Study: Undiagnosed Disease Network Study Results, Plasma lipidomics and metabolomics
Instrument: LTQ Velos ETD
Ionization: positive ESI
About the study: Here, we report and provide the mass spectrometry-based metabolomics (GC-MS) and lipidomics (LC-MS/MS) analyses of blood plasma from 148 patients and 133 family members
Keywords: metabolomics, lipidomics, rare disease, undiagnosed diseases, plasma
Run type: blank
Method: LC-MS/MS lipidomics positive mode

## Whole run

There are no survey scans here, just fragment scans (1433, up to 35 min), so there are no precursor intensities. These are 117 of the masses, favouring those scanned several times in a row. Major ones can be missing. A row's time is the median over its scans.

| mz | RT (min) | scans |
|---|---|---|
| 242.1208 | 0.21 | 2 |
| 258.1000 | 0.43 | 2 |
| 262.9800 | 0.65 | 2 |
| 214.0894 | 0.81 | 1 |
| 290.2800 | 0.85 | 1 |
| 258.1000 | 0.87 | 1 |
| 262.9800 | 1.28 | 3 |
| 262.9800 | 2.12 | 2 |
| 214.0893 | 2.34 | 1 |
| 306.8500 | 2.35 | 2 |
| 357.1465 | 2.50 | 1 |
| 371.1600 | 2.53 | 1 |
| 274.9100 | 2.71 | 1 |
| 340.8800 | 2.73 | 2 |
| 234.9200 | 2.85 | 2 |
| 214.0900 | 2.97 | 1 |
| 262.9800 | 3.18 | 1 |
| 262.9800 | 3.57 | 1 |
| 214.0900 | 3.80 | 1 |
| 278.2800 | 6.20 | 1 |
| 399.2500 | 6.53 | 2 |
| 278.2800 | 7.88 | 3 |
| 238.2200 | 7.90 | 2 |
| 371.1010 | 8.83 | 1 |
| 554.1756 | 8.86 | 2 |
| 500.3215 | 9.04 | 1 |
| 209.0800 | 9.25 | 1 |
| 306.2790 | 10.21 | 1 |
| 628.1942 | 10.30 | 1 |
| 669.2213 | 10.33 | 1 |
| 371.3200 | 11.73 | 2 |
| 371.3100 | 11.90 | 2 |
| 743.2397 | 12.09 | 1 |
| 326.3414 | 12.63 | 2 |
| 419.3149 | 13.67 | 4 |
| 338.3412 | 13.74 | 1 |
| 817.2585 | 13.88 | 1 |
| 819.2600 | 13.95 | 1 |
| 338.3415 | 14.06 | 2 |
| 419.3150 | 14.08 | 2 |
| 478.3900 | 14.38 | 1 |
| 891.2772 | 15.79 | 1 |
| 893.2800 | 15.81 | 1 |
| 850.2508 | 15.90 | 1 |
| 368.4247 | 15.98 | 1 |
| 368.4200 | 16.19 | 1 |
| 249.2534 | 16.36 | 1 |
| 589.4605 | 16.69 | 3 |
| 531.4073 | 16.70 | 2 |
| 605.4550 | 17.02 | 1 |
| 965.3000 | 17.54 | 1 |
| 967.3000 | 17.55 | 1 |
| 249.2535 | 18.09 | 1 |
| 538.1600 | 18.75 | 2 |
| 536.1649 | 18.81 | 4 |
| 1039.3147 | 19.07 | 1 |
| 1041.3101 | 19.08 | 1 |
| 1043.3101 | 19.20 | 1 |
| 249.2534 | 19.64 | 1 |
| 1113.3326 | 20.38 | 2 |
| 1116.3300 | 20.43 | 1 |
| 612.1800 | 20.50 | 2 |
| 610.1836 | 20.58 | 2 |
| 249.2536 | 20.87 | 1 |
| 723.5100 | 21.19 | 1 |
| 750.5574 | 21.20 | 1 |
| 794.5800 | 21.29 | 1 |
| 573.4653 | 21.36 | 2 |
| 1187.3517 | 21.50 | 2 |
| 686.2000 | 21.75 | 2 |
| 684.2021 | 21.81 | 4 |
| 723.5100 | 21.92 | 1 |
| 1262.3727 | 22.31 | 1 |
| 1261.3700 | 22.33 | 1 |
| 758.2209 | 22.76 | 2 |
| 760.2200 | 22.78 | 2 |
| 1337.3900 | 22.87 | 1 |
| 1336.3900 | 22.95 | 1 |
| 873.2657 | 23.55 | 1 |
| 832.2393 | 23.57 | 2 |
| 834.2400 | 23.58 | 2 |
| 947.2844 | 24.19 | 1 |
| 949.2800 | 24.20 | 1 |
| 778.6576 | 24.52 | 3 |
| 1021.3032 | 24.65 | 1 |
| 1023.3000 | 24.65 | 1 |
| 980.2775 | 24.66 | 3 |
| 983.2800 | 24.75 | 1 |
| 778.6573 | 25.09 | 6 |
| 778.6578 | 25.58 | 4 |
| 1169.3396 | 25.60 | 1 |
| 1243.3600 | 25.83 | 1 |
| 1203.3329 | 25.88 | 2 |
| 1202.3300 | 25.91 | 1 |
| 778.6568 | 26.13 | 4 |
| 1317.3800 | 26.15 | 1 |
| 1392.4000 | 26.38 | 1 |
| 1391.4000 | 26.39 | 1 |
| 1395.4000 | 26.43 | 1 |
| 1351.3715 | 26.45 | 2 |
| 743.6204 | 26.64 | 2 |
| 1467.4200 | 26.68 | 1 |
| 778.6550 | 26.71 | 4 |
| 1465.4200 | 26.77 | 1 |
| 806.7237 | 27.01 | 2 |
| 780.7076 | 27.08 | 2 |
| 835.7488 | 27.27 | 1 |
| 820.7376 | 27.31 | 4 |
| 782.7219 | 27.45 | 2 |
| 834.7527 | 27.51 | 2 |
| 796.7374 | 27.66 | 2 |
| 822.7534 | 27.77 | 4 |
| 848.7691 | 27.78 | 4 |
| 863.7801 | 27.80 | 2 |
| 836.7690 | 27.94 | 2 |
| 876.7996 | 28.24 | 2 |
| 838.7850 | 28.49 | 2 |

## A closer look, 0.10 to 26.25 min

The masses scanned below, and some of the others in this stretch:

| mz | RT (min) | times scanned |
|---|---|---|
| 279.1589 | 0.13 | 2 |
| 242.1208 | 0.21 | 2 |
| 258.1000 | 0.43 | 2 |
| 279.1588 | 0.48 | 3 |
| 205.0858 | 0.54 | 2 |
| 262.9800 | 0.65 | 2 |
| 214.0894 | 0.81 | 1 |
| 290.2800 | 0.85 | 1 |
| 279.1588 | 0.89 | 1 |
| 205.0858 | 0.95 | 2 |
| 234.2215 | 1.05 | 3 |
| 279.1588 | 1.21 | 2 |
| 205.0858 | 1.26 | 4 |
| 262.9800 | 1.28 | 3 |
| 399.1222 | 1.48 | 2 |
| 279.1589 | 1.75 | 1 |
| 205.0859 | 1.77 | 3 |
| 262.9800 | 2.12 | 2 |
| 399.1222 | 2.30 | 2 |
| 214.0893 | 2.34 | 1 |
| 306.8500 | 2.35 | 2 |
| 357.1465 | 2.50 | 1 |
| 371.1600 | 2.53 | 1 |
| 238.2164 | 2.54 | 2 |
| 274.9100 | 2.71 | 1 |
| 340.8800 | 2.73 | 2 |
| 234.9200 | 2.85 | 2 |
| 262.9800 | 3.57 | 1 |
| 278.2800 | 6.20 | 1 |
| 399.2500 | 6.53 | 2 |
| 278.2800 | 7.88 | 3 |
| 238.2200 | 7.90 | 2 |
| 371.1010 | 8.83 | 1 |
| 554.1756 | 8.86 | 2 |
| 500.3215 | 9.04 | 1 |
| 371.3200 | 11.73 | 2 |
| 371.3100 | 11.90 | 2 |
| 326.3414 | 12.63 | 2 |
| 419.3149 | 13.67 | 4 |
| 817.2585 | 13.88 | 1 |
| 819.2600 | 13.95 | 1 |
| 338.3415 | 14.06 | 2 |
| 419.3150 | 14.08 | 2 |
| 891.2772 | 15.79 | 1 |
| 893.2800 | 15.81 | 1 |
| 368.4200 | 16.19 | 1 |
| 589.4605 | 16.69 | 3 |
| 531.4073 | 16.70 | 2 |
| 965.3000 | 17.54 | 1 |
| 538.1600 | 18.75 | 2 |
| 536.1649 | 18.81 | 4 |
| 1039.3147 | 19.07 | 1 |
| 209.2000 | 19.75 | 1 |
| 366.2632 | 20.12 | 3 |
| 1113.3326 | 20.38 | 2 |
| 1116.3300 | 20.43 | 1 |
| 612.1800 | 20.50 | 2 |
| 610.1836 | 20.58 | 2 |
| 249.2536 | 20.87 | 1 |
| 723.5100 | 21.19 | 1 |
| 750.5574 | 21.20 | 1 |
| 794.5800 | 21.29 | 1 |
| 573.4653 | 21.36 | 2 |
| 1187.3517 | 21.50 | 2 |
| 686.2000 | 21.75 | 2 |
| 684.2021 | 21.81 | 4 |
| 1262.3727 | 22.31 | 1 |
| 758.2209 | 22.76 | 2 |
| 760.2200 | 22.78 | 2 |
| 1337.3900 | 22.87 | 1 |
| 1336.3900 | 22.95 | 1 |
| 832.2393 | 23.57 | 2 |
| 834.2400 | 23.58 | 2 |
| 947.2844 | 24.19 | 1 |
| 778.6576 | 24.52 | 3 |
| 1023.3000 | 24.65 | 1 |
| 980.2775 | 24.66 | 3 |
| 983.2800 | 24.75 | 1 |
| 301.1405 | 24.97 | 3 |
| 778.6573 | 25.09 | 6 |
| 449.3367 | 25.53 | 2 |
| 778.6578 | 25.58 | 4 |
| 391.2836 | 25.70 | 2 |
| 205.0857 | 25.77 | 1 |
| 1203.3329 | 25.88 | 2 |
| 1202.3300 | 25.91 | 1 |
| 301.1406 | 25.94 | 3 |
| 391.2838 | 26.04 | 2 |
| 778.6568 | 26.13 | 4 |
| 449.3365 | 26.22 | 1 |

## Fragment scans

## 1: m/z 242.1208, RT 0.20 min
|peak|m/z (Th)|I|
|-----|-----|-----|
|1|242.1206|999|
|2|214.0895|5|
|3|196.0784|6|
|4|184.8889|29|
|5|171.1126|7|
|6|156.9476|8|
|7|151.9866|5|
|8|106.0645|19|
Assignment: Neutral losses: C2H4 to 214.0895, C2H6O to 196.0784.

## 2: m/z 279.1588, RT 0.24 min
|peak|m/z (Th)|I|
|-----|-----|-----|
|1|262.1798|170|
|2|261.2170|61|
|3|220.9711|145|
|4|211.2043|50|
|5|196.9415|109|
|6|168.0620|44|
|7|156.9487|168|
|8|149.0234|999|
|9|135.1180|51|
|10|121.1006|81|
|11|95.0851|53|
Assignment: Ion C16H23O4+, likely [M+H]+ of C16H22O4; structure open. Confidence 0.93. Class: Benzene and substituted derivatives.
Peak formulas, by exact mass:
- 149.0234 = C8H5O3+ (loss of C8H18O)
- 135.1180 = C10H15+ (loss of C6H8O4)
- 121.1006 = C9H13+ (loss of C7H10O4)
- 95.0851 = C7H11+ (loss of C9H12O4)

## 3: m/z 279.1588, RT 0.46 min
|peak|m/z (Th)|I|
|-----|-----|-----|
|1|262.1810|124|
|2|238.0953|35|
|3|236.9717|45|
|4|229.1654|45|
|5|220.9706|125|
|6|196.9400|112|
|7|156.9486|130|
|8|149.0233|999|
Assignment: Ion C16H23O4+, likely [M+H]+ of C16H22O4; structure open. Confidence 0.95. Class: Benzene and substituted derivatives.
Peak formulas, by exact mass:
- 149.0233 = C8H5O3+ (loss of C8H18O)

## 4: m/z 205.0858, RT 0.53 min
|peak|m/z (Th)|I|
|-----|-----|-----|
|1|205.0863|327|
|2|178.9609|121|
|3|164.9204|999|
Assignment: Likely inorganic or metal-containing ion. Confidence 0.80.

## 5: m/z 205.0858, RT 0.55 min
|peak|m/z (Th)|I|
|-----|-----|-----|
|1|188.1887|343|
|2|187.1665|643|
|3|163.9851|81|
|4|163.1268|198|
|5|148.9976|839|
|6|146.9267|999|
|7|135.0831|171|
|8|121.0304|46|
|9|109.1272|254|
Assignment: Tentative composition C12H13O3+. This scan alone may not settle the call. Much of the strong signal is not assigned to this ion.

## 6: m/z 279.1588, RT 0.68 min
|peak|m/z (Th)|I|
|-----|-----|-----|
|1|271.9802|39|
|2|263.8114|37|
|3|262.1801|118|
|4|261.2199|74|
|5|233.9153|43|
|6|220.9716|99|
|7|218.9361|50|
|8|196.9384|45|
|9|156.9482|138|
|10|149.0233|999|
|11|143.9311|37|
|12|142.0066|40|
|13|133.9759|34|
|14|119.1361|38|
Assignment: Ion C16H23O4+, likely [M+H]+ of C16H22O4; structure open. This scan alone may not settle the call. Confidence 0.91.
Peak formulas, by exact mass:
- 149.0233 = C8H5O3+ (loss of C8H18O)

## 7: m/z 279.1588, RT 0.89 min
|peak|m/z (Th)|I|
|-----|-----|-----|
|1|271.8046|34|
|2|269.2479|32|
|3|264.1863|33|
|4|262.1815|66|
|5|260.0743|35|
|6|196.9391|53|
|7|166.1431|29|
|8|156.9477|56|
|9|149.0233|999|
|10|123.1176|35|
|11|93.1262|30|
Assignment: Ion C16H23O4+, likely [M+H]+ of C16H22O4; structure open. Confidence 0.90. Class: Benzene and substituted derivatives. This scan alone may not settle the call.
Peak formulas, by exact mass:
- 149.0233 = C8H5O3+ (loss of C8H18O)
Candidates for C16H22O4 [M+H]+, with the chance of each:
- Dibutyl phthalate, CCCCOC(=O)c1ccccc1C(=O)OCCCC: 0.29
- Diisobutyl phthalate, CC(C)COC(=O)c1ccccc1C(=O)OCC(C)C: 0.09
- MEHP, CCCCC(CC)COC(=O)c1ccccc1C(=O)O: 0.06
- Octyl hydrogen phthalate, CCCCCCCCOC(=O)c1ccccc1C(=O)O: 0.04
- not listed: 0.52

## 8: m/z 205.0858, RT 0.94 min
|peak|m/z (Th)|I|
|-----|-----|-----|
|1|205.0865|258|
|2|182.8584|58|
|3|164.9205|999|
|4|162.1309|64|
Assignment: Tentative composition C12H13O3+.

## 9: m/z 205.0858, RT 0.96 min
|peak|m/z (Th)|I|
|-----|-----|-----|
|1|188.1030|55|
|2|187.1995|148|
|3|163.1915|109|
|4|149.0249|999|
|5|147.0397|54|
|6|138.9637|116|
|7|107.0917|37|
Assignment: Likely inorganic or metal-containing ion. This scan alone may not settle the call. Confidence 0.78.

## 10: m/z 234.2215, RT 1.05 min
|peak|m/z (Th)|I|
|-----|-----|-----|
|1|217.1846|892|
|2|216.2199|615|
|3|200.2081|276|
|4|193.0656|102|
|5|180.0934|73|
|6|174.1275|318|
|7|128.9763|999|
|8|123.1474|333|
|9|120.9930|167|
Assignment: Tentative composition C16H28N+. Much of the strong signal is not assigned to this ion.

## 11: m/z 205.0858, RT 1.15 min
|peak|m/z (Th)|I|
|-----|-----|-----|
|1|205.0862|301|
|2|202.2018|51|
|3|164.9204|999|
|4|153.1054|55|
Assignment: Tentative composition C12H13O3+.

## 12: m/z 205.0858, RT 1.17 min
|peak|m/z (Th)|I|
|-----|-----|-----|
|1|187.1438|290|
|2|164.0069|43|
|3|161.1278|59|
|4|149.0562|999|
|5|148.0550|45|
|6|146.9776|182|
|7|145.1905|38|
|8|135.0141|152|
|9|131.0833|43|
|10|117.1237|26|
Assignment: Tentative composition C12H13O3+. This scan alone may not settle the call. Much of the strong signal is not assigned to this ion.

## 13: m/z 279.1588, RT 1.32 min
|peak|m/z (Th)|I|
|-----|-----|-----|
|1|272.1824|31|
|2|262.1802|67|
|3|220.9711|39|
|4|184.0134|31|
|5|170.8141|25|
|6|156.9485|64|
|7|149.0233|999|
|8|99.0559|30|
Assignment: Ion C16H23O4+, likely [M+H]+ of C16H22O4; structure open. Confidence 0.96. Class: Benzene and substituted derivatives.
Peak formulas, by exact mass:
- 149.0233 = C8H5O3+ (loss of C8H18O)

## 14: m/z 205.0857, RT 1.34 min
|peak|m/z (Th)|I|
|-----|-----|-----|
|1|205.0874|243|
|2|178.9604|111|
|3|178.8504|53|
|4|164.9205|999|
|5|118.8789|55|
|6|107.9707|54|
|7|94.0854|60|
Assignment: Likely inorganic or metal-containing ion. This scan alone may not settle the call. Confidence 0.77.

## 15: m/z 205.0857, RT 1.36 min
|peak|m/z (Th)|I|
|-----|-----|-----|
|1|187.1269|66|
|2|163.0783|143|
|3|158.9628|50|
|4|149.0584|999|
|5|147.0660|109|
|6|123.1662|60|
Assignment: Tentative composition C12H13O3+. This scan alone may not settle the call.

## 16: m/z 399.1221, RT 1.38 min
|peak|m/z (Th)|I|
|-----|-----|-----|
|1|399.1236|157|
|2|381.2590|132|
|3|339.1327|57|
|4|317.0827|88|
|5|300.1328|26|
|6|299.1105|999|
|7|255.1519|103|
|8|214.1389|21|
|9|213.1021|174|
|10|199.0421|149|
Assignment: Tentative formulas, best first: C17H23N2O7S+ 0.09.

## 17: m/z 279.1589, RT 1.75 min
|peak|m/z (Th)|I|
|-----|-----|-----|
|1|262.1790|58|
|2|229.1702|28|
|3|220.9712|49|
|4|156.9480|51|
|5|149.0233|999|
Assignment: Ion C16H23O4+, likely [M+H]+ of C16H22O4; structure open. Confidence 0.96. Class: Benzene and substituted derivatives.
Peak formulas, by exact mass:
- 149.0233 = C8H5O3+ (loss of C8H18O)

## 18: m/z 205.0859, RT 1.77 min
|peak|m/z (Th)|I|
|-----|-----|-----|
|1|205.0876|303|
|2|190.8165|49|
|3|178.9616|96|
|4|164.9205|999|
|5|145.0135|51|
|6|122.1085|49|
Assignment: Likely inorganic or metal-containing ion. This scan alone may not settle the call. Confidence 0.73.

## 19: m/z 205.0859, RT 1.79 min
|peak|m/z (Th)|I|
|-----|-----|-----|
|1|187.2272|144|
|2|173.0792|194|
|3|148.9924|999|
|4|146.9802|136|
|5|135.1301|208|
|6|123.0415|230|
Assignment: Likely inorganic or metal-containing ion. This scan alone may not settle the call. Confidence 0.75.

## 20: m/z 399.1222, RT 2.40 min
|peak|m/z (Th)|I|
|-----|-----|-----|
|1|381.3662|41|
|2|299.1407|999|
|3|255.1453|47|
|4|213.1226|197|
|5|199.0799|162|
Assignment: Tentative formulas, best first: C17H23N2O7S+ 0.08.

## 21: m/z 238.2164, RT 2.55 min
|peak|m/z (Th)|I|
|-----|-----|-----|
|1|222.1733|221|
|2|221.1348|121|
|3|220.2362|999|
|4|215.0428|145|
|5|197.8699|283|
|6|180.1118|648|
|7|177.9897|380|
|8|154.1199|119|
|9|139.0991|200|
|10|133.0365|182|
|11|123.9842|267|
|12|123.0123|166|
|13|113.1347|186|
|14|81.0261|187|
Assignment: The ion is C15H28NO+. This scan alone may not settle the call. Much of the strong signal is not assigned to this ion.

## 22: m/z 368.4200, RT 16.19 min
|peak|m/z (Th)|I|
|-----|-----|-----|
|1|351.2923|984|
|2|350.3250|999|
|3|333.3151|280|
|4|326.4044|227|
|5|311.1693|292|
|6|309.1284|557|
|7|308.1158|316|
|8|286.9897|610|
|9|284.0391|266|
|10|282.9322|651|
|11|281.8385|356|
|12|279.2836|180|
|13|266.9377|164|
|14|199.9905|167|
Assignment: No annotation.

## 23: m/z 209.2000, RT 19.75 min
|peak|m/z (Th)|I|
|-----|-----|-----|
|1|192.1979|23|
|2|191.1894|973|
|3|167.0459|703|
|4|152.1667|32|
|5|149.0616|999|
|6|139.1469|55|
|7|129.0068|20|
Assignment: Neutral losses: H2O to 191.1894. Fragments with one fitting formula: 139.1469 C10H19+.

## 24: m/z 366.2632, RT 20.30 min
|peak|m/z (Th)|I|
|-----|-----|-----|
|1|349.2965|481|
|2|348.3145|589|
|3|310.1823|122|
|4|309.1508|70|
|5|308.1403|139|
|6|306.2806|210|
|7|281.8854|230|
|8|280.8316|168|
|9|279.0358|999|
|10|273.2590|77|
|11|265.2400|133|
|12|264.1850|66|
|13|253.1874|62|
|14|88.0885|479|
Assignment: Tentative composition C21H36NO4+. Much of the strong signal is not assigned to this ion.

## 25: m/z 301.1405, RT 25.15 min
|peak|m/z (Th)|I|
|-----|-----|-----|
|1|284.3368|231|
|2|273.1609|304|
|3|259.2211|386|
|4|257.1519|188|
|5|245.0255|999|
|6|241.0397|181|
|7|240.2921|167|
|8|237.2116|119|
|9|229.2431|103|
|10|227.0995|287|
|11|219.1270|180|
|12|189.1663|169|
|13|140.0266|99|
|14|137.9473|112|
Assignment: Tentative composition C16H22NaO4+. This scan alone may not settle the call. Much of the strong signal is not assigned to this ion.

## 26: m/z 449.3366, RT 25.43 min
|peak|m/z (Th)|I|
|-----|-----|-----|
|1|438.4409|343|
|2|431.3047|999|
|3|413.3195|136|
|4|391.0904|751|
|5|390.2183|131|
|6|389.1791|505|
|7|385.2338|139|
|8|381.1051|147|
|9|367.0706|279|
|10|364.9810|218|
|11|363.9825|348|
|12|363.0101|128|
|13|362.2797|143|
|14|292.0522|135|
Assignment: Tentative composition C26H45N2O4+. Much of the strong signal is not assigned to this ion.

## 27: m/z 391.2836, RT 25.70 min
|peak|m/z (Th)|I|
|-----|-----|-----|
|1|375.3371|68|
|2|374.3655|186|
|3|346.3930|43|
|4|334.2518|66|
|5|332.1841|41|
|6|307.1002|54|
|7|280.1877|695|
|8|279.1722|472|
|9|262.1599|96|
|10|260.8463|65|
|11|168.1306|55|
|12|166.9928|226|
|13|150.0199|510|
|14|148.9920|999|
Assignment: The ion is C24H39O4+. This scan alone may not settle the call. Much of the strong signal is not assigned to this ion.

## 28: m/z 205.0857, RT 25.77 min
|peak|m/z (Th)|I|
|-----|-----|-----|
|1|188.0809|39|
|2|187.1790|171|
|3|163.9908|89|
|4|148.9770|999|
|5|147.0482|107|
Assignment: Tentative composition C12H13O3+. This scan alone may not settle the call. Much of the strong signal is not assigned to this ion.

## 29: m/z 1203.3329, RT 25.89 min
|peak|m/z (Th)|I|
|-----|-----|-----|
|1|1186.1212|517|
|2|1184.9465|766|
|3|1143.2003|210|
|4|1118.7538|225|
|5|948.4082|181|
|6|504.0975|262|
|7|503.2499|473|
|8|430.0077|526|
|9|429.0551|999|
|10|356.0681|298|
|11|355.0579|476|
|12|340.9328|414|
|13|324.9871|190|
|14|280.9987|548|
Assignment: Likely siloxane background ion. This scan alone may not settle the call. Confidence 0.93.

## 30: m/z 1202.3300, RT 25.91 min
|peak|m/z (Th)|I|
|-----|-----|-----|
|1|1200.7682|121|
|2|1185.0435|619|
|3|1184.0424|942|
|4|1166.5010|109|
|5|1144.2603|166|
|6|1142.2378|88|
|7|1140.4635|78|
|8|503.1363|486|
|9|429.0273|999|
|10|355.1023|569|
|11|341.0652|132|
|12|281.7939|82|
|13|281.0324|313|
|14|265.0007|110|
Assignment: Likely siloxane background ion. This scan alone may not settle the call. Confidence 0.93.

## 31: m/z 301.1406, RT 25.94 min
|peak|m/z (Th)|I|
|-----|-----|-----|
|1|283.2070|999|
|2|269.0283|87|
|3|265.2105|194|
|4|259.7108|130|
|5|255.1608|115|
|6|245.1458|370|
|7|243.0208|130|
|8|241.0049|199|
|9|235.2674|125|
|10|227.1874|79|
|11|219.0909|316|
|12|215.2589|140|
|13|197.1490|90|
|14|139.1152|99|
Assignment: Tentative composition C16H22NaO4+. This scan alone may not settle the call. Much of the strong signal is not assigned to this ion.

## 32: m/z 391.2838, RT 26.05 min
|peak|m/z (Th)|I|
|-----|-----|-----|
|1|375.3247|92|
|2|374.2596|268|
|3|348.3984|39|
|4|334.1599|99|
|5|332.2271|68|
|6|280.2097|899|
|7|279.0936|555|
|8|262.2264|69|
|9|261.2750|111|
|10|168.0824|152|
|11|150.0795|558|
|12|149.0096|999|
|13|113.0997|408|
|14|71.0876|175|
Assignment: Tentative composition C24H39O4+. This scan alone may not settle the call. Much of the strong signal is not assigned to this ion.

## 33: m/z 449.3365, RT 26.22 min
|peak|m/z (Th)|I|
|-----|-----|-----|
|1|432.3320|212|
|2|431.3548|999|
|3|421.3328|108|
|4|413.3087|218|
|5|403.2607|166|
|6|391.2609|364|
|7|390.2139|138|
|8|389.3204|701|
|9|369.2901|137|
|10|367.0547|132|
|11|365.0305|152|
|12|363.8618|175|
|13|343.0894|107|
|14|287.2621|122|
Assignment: Tentative composition C26H45N2O4+. Much of the strong signal is not assigned to this ion.

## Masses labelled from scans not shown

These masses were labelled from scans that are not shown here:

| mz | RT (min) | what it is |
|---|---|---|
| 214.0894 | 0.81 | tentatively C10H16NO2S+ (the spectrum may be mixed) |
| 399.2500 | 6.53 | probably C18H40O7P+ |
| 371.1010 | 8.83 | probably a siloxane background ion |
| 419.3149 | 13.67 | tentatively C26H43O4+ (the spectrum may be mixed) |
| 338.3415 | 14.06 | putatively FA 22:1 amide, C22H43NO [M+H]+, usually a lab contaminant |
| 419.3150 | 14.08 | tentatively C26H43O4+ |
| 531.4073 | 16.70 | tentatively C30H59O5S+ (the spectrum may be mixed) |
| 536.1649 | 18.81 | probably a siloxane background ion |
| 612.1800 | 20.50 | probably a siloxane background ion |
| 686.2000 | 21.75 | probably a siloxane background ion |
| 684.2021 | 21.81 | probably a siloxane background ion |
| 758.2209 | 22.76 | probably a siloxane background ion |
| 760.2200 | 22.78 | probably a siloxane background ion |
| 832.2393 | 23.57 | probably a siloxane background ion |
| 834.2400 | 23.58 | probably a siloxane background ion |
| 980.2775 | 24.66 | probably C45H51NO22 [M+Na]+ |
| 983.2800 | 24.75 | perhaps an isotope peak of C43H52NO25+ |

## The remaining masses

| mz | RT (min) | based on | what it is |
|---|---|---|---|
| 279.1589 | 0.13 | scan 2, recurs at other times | probably C16H22O4 [M+H]+ (perhaps background, or a peak's tail) |
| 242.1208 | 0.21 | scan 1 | unknown |
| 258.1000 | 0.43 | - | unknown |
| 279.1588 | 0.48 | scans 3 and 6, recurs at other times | probably C16H22O4 [M+H]+ (perhaps background, or a peak's tail) |
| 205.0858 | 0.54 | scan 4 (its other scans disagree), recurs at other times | probably an inorganic or metal-containing ion (perhaps background, or a peak's tail) |
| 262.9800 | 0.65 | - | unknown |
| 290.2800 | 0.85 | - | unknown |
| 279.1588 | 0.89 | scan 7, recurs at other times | probably C16H22O4 [M+H]+ (perhaps background, or a peak's tail) |
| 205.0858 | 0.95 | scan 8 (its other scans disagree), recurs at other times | tentatively C12H13O3+ (perhaps background, or a peak's tail) |
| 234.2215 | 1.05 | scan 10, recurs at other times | tentatively C16H28N+ (the spectrum may be mixed) (perhaps background, or a peak's tail) |
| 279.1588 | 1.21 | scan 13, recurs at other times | probably C16H22O4 [M+H]+ (perhaps background, or a peak's tail) |
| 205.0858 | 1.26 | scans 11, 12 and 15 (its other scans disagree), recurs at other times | tentatively C12H13O3+ (perhaps background, or a peak's tail) |
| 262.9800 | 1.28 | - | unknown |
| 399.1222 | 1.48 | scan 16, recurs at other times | unknown (perhaps background, or a peak's tail) |
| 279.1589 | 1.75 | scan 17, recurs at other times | probably C16H22O4 [M+H]+ (perhaps background, or a peak's tail) |
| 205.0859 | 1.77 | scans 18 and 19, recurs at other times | probably an inorganic or metal-containing ion (perhaps background, or a peak's tail) |
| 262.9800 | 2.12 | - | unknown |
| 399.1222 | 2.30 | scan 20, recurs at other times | unknown (perhaps background, or a peak's tail) |
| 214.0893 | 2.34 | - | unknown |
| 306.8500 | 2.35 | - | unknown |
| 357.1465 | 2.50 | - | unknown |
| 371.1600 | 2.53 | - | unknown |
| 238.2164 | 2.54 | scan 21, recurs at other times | probably C15H28NO+ (the spectrum may be mixed) (perhaps background, or a peak's tail) |
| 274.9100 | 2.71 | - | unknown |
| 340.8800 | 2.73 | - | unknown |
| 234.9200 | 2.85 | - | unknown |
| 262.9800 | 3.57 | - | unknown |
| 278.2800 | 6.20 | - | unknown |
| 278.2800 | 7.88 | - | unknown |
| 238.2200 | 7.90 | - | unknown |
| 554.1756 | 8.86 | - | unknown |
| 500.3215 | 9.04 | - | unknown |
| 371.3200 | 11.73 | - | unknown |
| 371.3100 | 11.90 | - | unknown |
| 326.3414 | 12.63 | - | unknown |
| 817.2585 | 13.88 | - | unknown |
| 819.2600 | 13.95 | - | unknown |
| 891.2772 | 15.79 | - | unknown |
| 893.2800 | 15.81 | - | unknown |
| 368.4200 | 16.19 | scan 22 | unknown |
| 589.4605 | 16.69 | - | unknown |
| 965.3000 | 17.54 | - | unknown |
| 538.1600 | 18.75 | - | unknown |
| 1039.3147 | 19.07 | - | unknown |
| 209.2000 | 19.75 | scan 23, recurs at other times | unknown (perhaps background, or a peak's tail) |
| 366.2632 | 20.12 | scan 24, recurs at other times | tentatively C21H36NO4+ (the spectrum may be mixed) (perhaps background, or a peak's tail) |
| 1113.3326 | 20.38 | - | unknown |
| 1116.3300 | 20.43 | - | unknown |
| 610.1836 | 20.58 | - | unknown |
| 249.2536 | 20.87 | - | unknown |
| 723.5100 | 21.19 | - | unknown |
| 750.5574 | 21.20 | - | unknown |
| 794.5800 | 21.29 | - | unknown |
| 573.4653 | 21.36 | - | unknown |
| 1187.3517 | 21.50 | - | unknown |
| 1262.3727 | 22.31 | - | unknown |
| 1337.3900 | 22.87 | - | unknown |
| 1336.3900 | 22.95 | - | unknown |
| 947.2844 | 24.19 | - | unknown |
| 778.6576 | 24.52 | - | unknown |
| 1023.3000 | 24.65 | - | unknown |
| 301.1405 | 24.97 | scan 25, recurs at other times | tentatively C16H22NaO4+ (the spectrum may be mixed) (perhaps background, or a peak's tail) |
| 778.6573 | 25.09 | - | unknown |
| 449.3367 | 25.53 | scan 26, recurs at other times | tentatively C26H45N2O4+ (the spectrum may be mixed) (perhaps background, or a peak's tail) |
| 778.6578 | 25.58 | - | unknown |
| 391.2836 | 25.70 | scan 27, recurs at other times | probably C24H39O4+ (the spectrum may be mixed) (perhaps background, or a peak's tail) |
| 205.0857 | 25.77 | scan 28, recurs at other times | tentatively C12H13O3+ (the spectrum may be mixed) (perhaps background, or a peak's tail) |
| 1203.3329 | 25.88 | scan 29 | probably a siloxane background ion |
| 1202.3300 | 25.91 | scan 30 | probably a siloxane background ion |
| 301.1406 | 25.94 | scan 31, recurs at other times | tentatively C16H22NaO4+ (the spectrum may be mixed) (perhaps background, or a peak's tail) |
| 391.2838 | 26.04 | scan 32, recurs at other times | tentatively C24H39O4+ (the spectrum may be mixed) (perhaps background, or a peak's tail) |
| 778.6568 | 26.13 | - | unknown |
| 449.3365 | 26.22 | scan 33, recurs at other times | tentatively C26H45N2O4+ (the spectrum may be mixed) (perhaps background, or a peak's tail) |